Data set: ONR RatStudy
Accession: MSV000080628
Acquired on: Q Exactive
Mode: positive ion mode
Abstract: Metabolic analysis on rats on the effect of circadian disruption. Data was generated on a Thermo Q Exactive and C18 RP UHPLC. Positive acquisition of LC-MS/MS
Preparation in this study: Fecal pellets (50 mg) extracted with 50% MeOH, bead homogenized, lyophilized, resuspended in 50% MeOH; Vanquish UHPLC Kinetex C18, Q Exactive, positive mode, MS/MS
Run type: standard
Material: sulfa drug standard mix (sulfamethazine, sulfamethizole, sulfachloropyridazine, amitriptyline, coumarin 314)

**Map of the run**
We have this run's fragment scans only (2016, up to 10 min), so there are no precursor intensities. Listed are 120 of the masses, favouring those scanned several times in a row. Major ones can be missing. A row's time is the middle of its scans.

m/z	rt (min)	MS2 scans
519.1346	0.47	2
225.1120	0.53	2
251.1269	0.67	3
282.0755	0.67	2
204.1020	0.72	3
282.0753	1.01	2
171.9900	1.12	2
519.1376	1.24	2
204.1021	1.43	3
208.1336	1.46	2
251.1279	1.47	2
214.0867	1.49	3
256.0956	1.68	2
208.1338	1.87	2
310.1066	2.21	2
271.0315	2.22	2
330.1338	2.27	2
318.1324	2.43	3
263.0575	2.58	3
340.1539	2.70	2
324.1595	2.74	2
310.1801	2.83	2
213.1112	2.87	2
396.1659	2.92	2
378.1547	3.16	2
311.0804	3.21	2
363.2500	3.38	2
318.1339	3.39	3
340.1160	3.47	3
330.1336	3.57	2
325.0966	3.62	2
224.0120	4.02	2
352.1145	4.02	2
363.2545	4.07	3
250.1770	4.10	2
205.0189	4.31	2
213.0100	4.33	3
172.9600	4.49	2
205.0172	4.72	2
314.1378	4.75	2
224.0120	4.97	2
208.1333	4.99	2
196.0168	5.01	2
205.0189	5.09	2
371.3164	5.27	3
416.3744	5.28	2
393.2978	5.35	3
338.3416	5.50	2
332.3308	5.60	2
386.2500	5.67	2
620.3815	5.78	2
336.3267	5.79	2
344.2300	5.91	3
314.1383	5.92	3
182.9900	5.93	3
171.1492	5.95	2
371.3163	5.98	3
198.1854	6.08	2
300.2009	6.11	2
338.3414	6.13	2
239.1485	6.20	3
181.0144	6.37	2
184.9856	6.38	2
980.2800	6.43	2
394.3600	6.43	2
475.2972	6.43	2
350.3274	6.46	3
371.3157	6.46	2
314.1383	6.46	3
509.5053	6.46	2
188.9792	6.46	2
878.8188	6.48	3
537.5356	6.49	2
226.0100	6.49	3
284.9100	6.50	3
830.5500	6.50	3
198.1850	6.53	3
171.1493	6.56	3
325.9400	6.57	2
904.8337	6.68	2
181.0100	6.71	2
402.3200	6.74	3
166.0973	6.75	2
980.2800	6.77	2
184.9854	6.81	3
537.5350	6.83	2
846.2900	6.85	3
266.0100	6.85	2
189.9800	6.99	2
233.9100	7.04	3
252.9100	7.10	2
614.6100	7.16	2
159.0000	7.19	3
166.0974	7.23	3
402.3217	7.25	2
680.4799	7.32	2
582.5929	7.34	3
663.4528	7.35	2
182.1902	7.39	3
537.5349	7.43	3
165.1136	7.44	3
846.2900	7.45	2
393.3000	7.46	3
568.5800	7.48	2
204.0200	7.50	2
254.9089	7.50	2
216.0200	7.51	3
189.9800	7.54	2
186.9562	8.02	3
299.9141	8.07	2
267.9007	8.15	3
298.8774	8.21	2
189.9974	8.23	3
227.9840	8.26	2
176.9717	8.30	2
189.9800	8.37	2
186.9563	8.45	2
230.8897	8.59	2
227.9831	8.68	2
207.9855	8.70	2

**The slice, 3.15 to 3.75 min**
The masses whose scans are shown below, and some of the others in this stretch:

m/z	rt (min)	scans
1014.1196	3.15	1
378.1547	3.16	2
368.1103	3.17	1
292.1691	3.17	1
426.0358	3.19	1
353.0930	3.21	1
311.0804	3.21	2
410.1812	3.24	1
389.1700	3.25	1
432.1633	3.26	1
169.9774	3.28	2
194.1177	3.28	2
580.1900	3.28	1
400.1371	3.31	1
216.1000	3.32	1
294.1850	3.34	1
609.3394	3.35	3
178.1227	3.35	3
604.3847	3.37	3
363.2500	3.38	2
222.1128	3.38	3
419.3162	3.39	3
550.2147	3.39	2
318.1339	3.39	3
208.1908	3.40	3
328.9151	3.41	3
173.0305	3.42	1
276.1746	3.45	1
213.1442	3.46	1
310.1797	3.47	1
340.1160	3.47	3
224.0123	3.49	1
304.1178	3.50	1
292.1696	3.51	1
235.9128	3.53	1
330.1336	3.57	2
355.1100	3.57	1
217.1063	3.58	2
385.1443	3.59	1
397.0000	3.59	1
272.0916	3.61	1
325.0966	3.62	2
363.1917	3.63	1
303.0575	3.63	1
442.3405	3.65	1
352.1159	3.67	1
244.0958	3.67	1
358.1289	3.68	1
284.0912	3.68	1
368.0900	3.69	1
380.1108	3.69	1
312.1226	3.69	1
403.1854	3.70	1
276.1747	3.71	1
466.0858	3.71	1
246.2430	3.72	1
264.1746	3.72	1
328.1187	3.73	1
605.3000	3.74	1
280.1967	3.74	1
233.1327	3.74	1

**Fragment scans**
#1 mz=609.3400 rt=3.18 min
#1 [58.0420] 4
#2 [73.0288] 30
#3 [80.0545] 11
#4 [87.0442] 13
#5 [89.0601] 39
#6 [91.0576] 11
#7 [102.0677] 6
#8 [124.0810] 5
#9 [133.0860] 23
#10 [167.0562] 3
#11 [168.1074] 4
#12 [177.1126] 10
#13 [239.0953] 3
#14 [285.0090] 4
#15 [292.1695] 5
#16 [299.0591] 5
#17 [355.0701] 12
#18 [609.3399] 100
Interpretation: Likely siloxane background ion. A better scan would help confirm this. (p = 0.93)

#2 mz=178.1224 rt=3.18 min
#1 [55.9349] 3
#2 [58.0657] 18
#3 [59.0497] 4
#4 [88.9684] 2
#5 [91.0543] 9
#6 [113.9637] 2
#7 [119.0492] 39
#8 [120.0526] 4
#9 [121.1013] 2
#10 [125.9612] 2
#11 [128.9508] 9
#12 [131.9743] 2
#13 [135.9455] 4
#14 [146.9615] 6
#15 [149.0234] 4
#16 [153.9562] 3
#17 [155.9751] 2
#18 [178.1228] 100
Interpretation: Tentatively trimethyl(phenacyl)azanium, C[N+](C)(C)CC(=O)c1ccccc1 (C11H16NO, [M]+). (p = 0.62).
Annotated peaks:
58.0657 C3H8N+ (C8H8O lost)
59.0497 C3H7O+ (C8H9N lost)
91.0543 C7H7+ (C4H9NO lost)
119.0492 C8H7O+ (C3H9N lost)
121.1013 C9H13+ (C2H3NO lost)
178.1228 C11H16NO+ (precursor)
Structure candidates for C11H16NO [M]+, most likely first:
trimethyl(phenacyl)azanium, C[N+](C)(C)CC(=O)c1ccccc1: 0.62
none of these: 0.38

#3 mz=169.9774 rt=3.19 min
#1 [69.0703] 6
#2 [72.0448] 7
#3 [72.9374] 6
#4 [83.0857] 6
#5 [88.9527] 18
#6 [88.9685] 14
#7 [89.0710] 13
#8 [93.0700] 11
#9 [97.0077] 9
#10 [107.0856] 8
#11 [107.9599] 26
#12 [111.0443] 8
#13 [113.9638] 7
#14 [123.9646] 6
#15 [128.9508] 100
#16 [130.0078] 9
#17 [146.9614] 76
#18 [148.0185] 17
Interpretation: Likely metal adduct ion. (p = 0.53)

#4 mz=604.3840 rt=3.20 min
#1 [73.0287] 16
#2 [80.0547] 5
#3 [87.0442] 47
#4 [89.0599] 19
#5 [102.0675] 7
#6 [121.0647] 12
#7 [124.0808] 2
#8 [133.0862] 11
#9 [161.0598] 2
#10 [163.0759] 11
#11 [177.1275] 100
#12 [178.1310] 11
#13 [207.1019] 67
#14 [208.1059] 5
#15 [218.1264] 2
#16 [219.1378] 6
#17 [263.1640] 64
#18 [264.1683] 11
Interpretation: [M+NH4]+ of C34H50O8, probably Cc1cc(CCC(=O)OCCOCCOCCOC(=O)CCc2cc(C)c(O)c(C(C)(C)C)c2)cc(C(C)(C)C)c1O. (p = 0.84).
Annotated peaks:
73.0287 C3H5O2+
87.0442 C4H7O2+
121.0647 C8H9O+
163.0759 C10H11O2+
177.1275 C12H17O+
207.1019 C12H15O3+
219.1378 C14H19O2+
263.1640 C16H23O3+
Structure candidates for C34H50O8 [M+NH4]+, most likely first:
Cc1cc(CCC(=O)OCCOCCOCCOC(=O)CCc2cc(C)c(O)c(C(C)(C)C)c2)cc(C(C)(C)C)c1O: 0.84
none of these: 0.16

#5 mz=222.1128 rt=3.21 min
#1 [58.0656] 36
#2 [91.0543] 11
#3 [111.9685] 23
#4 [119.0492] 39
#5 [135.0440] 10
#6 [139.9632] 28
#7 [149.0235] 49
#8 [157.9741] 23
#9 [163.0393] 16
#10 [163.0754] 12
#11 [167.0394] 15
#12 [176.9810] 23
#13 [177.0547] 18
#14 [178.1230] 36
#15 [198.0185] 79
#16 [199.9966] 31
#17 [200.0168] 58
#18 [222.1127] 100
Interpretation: Best ion formula, uncertain: C12H16NO3+.

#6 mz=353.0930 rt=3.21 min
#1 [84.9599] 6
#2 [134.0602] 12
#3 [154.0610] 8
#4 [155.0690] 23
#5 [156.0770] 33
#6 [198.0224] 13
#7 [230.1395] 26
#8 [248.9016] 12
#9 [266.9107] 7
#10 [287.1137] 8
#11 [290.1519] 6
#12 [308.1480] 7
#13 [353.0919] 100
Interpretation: Tentatively COc1cc(NS(=O)(=O)c2ccc(NC(C)=O)cc2)nc(OC)n1 or a related isomer (C14H16N4O5S, [M+H]+). (p = 0.53). Class: Benzene and substituted derivatives.
Annotated peaks:
134.0602 C8H8NO+
154.0610 C6H8N3O2+ (C8H9NO3S lost)
156.0770 C6H10N3O2+ (C8H7NO3S lost)
198.0224 C8H8NO3S+ (C6H9N3O2 lost)
287.1137 C14H15N4O3+ (H2O2S lost)
353.0919 C14H17N4O5S+ (precursor)
Structure candidates for C14H16N4O5S [M+H]+, most likely first:
COc1cc(NS(=O)(=O)c2ccc(NC(C)=O)cc2)nc(OC)n1: 0.34
N4-Acetylsulfadimethoxine, COc1cc(OC)nc(NS(=O)(=O)c2ccc(NC(C)=O)cc2)n1: 0.13
N4-Acetylsulfadoxine, COc1ncnc(NS(=O)(=O)c2ccc(NC(C)=O)cc2)c1OC: 0.07
none of these: 0.46

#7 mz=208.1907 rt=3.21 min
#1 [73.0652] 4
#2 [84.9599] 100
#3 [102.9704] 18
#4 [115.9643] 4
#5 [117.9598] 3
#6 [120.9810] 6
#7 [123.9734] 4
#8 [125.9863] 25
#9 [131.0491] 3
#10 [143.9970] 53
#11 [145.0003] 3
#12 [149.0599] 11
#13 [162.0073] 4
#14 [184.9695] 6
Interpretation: Best ion formula, uncertain: C10H26NO3+. This spectrum alone may not be enough to confirm it. Some main peaks are unassigned, so the spectrum may be mixed.

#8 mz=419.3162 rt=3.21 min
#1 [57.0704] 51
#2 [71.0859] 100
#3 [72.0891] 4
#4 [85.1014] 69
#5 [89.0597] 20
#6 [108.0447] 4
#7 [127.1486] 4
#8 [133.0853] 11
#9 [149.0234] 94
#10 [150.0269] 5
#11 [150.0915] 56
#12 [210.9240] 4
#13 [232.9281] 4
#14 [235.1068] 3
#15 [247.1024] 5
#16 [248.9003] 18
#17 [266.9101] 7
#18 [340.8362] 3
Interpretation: Ion C26H43O4+, likely [M+H]+ of C26H42O4; structure open. (p = 0.94).
Annotated peaks:
57.0704 C4H9+
71.0859 C5H11+
85.1014 C6H13+
149.0234 C8H5O3+

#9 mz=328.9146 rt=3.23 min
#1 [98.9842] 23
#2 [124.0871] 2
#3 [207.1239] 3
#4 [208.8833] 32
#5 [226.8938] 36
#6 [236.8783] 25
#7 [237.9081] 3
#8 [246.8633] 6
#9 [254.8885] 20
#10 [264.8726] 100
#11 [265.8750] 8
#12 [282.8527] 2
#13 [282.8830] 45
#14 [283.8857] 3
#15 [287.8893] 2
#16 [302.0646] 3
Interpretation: Likely inorganic or metal-containing ion. (p = 0.80)

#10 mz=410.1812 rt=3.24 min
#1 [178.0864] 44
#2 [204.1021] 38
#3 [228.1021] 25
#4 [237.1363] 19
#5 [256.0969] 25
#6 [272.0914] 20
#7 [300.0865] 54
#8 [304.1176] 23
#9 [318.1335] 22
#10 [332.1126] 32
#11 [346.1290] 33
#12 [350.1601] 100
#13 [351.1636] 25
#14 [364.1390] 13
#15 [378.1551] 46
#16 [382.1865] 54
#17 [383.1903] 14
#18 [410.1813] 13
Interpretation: Ion C20H28NO8+, likely [M+H]+ of C20H27NO8; structure open. (p = 0.85).
Annotated peaks:
178.0864 C10H12NO2+
204.1021 C12H14NO2+
228.1021 C14H14NO2+ (C6H14O6 lost)
304.1176 C16H18NO5+ (C4H10O3 lost)
318.1335 C17H20NO5+ (C3H8O3 lost)
332.1126 C17H18NO6+
346.1290 C18H20NO6+
350.1601 C18H24NO6+ (C2H4O2 lost)
364.1390 C18H22NO7+ (C2H6O lost)
378.1551 C19H24NO7+ (CH4O lost)
382.1865 C19H28NO7+ (CO lost)
410.1813 C20H28NO8+ (precursor)

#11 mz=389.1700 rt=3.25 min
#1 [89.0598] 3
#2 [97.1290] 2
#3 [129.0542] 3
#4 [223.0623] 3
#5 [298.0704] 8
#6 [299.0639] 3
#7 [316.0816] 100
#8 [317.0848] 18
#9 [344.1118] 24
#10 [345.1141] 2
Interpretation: Best ion formula, uncertain: C20H25N2O6+. (p = 0.55).
Annotated peaks:
316.0816 C16H14NO6+ (C4H11N lost)
344.1118 C18H18NO6+ (C2H7N lost)

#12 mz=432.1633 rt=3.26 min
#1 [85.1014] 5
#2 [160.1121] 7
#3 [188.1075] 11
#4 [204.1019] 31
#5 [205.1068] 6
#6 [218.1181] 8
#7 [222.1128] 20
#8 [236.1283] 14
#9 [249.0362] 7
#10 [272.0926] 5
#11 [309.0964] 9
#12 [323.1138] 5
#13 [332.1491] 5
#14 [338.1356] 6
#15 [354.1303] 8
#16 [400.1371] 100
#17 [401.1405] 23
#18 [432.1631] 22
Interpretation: Elutes with scan 10, and together they fit one molecule, C20H27NO8, as [M+H]+ there and [M+Na]+ here. Going by this scan only: Best ion formula, uncertain: C22H26NO8+. A better scan would help confirm this. (p = 0.75).
Annotated peaks:
85.1014 C6H13+
160.1121 C11H14N+
188.1075 C12H14NO+
204.1019 C12H14NO2+
218.1181 C13H16NO2+
222.1128 C12H16NO3+
236.1283 C13H18NO3+ (C9H8O5 lost)
272.0926 C15H14NO4+ (C7H12O4 lost)
309.0964 C15H17O7+ (C7H9NO lost)
323.1138 C16H19O7+ (C6H7NO lost)
332.1491 C18H22NO5+ (C4H4O3 lost)
400.1371 C21H22NO7+ (CH4O lost)
432.1631 C22H26NO8+ (precursor)

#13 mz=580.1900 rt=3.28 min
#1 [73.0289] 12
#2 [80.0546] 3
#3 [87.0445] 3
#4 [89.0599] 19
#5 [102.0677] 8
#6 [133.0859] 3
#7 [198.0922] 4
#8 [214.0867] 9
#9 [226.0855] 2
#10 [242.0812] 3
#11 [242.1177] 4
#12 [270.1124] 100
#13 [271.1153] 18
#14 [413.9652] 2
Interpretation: By mass alone: 89.0599 C4H9O2+, 73.0289 C3H5O2+. Often a marker: 89.0599 (polyethylene glycol unit); isomers are possible.

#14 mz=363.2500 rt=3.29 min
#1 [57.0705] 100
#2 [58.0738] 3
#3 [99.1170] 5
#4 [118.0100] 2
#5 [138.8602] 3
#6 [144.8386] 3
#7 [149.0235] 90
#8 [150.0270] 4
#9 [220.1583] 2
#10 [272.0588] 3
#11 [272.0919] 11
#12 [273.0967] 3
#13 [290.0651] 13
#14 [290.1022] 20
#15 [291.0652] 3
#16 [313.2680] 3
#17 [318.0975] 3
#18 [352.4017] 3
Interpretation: Best ion formula, uncertain: C22H35O4+. A better scan would help confirm this. (p = 0.70).
Annotated peaks:
57.0705 C4H9+
99.1170 C7H15+
149.0235 C8H5O3+
Structure candidates for C22H34O4 [M+H]+, most likely first:
Diisoheptyl phthalate, CC(C)CCCCOC(=O)c1ccccc1C(=O)OCCCCC(C)C: 0.15
Diheptyl phthalate, CCCCCCCOC(=O)c1ccccc1C(=O)OCCCCCCC: 0.11
none of these: 0.74

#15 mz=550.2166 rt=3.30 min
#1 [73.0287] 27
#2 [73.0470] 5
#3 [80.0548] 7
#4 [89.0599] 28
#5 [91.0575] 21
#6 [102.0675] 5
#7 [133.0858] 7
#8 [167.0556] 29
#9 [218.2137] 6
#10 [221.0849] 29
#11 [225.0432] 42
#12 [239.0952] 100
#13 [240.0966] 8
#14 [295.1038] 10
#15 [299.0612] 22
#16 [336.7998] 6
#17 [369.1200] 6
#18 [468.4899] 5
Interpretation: Likely siloxane background ion. (p = 0.95)

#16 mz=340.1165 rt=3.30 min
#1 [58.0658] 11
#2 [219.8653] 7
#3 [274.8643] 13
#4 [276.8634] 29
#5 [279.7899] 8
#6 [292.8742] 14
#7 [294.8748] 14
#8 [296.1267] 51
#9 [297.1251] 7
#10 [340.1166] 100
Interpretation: Best ion formula, uncertain: C17H19NNaO5+. Another ion of the same compound would help confirm this.

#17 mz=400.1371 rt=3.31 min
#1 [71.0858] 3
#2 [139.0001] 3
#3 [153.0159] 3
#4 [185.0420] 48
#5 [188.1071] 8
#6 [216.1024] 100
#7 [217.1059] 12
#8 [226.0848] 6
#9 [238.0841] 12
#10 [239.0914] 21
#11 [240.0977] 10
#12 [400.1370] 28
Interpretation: Ion C19H23NNaO7+, likely [M+Na]+ of C19H23NO7; structure open. (p = 0.85).
Annotated peaks:
185.0420 C6H10NaO5+
188.1071 C12H14NO+
216.1024 C13H14NO2+ (C6H9NaO5 lost)
238.0841 C13H13NNaO2+ (C6H10O5 lost)
239.0914 C12H15O5+ (C7H8NNaO2 lost)
400.1370 C19H23NNaO7+ (precursor)

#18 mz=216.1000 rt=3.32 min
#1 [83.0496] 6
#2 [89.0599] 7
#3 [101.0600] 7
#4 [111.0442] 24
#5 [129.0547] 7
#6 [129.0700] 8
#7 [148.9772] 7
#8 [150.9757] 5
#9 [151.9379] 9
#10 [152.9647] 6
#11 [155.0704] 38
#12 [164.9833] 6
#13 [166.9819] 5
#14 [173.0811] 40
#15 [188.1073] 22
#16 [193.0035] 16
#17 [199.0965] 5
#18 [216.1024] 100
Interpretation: By mass alone: 129.0700 C10H9+, 89.0599 C4H9O2+. Often a marker: 89.0599 (polyethylene glycol unit); isomers are possible.

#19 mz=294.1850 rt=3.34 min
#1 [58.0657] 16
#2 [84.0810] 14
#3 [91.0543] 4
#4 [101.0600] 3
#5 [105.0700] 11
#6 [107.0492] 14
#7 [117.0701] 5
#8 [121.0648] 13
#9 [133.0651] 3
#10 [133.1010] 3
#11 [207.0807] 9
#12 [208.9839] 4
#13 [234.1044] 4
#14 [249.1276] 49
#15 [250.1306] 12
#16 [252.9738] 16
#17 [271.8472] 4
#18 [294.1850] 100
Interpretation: Ion C20H24NO+, likely [M+H]+ of C20H23NO; structure open. (p = 0.92).
Annotated peaks:
58.0657 C3H8N+
84.0810 C5H10N+
91.0543 C7H7+
105.0700 C8H9+ (C12H15NO lost)
107.0492 C7H7O+ (C13H17N lost)
117.0701 C9H9+ (C11H15NO lost)
121.0648 C8H9O+ (C12H15N lost)
133.0651 C9H9O+ (C11H15N lost)
133.1010 C10H13+ (C10H11NO lost)
207.0807 C15H11O+ (C5H13N lost)
249.1276 C18H17O+ (C2H7N lost)
294.1850 C20H24NO+ (precursor)
Structure candidates for C20H23NO [M+H]+, most likely first:
CN(C)CCC=C1c2ccccc2CCc2cc(O)ccc21: 0.22
CN(C)CCC=C1c2ccccc2CCc2ccc(O)cc21: 0.10
CN(C)CCC=C1c2ccccc2CCc2c(O)cccc21 (in silico): 0.03
none of these: 0.65

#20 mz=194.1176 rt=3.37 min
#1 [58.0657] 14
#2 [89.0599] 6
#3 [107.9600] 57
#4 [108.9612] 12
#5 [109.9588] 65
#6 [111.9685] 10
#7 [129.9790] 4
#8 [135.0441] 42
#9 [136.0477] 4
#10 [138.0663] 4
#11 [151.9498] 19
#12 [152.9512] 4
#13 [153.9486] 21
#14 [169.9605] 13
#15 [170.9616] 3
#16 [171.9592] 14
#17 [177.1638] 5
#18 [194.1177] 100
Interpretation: Ion C11H16NO2+, likely [M+H]+ of C11H15NO2; structure open. Some main peaks are unassigned, so the spectrum may be mixed.

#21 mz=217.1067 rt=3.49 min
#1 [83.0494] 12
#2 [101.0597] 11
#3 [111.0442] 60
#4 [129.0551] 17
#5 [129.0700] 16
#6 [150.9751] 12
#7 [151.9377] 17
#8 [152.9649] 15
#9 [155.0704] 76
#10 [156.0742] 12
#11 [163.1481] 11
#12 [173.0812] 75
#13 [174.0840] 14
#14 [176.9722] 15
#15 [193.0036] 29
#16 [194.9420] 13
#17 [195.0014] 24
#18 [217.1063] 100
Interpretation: The ion is C10H17O5+. (p = 0.99).
Annotated peaks:
83.0494 C5H7O+ (C5H10O4 lost)
101.0597 C5H9O2+ (C5H8O3 lost)
111.0442 C6H7O2+ (C4H10O3 lost)
129.0551 C6H9O3+ (C4H8O2 lost)
155.0704 C8H11O3+ (C2H6O2 lost)
173.0812 C8H13O4+ (C2H4O lost)
217.1063 C10H17O5+ (precursor)

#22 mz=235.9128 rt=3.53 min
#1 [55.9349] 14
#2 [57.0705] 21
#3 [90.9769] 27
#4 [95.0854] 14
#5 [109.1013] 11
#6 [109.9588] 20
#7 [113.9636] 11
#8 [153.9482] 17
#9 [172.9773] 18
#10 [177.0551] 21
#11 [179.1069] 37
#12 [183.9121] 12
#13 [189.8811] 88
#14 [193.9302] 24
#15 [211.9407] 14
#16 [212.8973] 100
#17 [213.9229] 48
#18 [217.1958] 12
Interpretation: Likely inorganic or metal-containing ion. (p = 0.80)

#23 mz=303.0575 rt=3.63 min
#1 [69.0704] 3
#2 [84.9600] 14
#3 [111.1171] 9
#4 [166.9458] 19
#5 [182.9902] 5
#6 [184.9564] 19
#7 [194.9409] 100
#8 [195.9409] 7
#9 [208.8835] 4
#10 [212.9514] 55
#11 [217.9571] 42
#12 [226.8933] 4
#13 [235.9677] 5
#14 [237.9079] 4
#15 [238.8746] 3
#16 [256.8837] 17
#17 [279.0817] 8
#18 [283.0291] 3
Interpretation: Likely inorganic or metal-containing ion. (p = 0.80)

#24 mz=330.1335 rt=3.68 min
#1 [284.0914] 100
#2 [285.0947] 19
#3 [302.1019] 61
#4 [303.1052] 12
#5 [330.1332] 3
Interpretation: Ion C18H20NO5+, likely [M+H]+ of C18H19NO5; structure open. (p = 0.98).
Annotated peaks:
284.0914 C16H14NO4+ (C2H6O lost)
302.1019 C16H16NO5+ (C2H4 lost)
330.1332 C18H20NO5+ (precursor)

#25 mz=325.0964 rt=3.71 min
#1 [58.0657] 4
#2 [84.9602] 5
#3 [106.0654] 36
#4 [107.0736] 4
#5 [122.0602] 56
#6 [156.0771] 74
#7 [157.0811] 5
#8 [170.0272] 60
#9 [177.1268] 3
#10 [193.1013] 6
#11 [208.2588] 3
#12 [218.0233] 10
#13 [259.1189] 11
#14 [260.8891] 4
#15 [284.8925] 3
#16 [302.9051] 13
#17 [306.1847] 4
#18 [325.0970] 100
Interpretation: Ion C13H17N4O4S+, likely [M+H]+ of C13H16N4O4S; structure open. (p = 0.98).
Annotated peaks:
58.0657 C3H8N+
106.0654 C7H8N+
122.0602 C7H8NO+
156.0771 C6H10N3O2+ (C7H7NO2S lost)
170.0272 C7H8NO2S+ (C6H9N3O2 lost)
218.0233 C6H8N3O4S+ (C7H9N lost)
259.1189 C13H15N4O2+ (H2O2S lost)
325.0970 C13H17N4O4S+ (precursor)
Structure candidates for C13H16N4O4S [M+H]+, most likely first:
CNc1ccc(S(=O)(=O)Nc2cc(OC)nc(OC)n2)cc1 (in silico): 0.15
none of these: 0.85

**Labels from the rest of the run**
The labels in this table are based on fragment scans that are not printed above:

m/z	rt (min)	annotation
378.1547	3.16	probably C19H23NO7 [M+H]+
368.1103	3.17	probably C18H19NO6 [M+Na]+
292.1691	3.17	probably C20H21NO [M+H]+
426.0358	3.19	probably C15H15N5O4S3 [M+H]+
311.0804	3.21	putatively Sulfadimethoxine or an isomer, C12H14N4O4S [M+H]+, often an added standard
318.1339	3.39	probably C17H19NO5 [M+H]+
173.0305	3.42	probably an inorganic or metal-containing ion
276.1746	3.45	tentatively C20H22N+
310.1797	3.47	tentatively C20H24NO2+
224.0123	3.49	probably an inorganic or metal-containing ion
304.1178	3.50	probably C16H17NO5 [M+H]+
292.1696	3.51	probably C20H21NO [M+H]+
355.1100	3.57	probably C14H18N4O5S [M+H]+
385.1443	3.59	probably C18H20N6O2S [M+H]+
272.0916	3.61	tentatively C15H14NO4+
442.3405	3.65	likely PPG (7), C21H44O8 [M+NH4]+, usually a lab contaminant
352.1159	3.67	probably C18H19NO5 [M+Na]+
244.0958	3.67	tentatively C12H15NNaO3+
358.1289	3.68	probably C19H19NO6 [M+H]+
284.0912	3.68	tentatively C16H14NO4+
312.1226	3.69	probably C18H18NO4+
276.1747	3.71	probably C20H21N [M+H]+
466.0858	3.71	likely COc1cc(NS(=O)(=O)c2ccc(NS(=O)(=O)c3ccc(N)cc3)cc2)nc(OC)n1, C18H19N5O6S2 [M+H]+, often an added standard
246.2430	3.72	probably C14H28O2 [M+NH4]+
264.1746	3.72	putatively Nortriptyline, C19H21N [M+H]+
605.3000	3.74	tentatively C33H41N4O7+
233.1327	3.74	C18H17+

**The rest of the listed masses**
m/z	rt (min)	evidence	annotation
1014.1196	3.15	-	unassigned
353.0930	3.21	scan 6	tentatively COc1cc(NS(=O)(=O)c2ccc(NC(C)=O)cc2)nc(OC)n1 or an isomer, C14H16N4O5S [M+H]+, often an added standard
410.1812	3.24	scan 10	probably C20H27NO8 [M+H]+
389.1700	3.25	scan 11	tentatively C20H25N2O6+
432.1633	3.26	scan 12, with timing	tentatively C22H26NO8+, though it may just be [M+Na]+ of the molecule that gives 410.1812 (C20H27NO8)
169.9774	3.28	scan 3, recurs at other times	probably a metal adduct ion (perhaps background, or a peak's tail)
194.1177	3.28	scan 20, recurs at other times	probably C11H15NO2 [M+H]+ (the spectrum may be mixed) (perhaps background, or a peak's tail)
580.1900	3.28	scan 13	unassigned
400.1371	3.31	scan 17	probably C19H23NO7 [M+Na]+
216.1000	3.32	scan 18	unassigned
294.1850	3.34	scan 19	probably C20H23NO [M+H]+
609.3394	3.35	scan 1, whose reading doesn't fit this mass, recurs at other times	unassigned (perhaps background, or a peak's tail)
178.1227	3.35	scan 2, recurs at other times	tentatively trimethyl(phenacyl)azanium, C11H16NO [M]+ (perhaps background, or a peak's tail)
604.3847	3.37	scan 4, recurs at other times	likely Cc1cc(CCC(=O)OCCOCCOCCOC(=O)CCc2cc(C)c(O)c(C(C)(C)C)c2)cc(C(C)(C)C)c1O, C34H50O8 [M+NH4]+, usually a lab contaminant (perhaps background, or a peak's tail)
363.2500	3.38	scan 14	tentatively C22H35O4+
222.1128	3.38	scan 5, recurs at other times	tentatively C12H16NO3+ (perhaps background, or a peak's tail)
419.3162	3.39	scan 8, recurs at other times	probably C26H42O4 [M+H]+ (perhaps background, or a peak's tail)
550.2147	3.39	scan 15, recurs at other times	probably a siloxane background ion (perhaps background, or a peak's tail)
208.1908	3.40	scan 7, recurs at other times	tentatively C10H26NO3+ (the spectrum may be mixed) (perhaps background, or a peak's tail)
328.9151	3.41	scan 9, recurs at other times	probably an inorganic or metal-containing ion (perhaps background, or a peak's tail)
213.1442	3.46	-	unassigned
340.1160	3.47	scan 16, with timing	probably [M+Na]+ of the molecule that gives 318.1339 (C17H19NO5)
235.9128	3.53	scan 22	probably an inorganic or metal-containing ion
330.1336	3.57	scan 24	probably C18H19NO5 [M+H]+
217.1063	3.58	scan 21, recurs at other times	C10H17O5+ (perhaps background, or a peak's tail)
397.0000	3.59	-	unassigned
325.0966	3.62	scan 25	probably C13H16N4O4S [M+H]+
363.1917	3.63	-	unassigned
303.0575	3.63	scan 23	probably an inorganic or metal-containing ion
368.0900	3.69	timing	probably [M+K]+ of the molecule that gives 352.1159 (C18H19NO5)
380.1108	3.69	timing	probably [M+Na]+ of the molecule that gives 358.1289 (C19H19NO6)
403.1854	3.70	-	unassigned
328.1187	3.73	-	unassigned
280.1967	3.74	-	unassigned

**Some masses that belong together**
- At 3.39 min, 2 masses probably come from one molecule, C17H19NO5: 318.1339 [M+H]+ and 340.1160 [M+Na]+.
- At 3.67 min, 2 masses probably come from one molecule, C18H19NO5: 352.1159 [M+Na]+ and 368.0900 [M+K]+.
- At 3.68 min, 2 masses probably come from one molecule, C19H19NO6: 358.1289 [M+H]+ and 380.1108 [M+Na]+.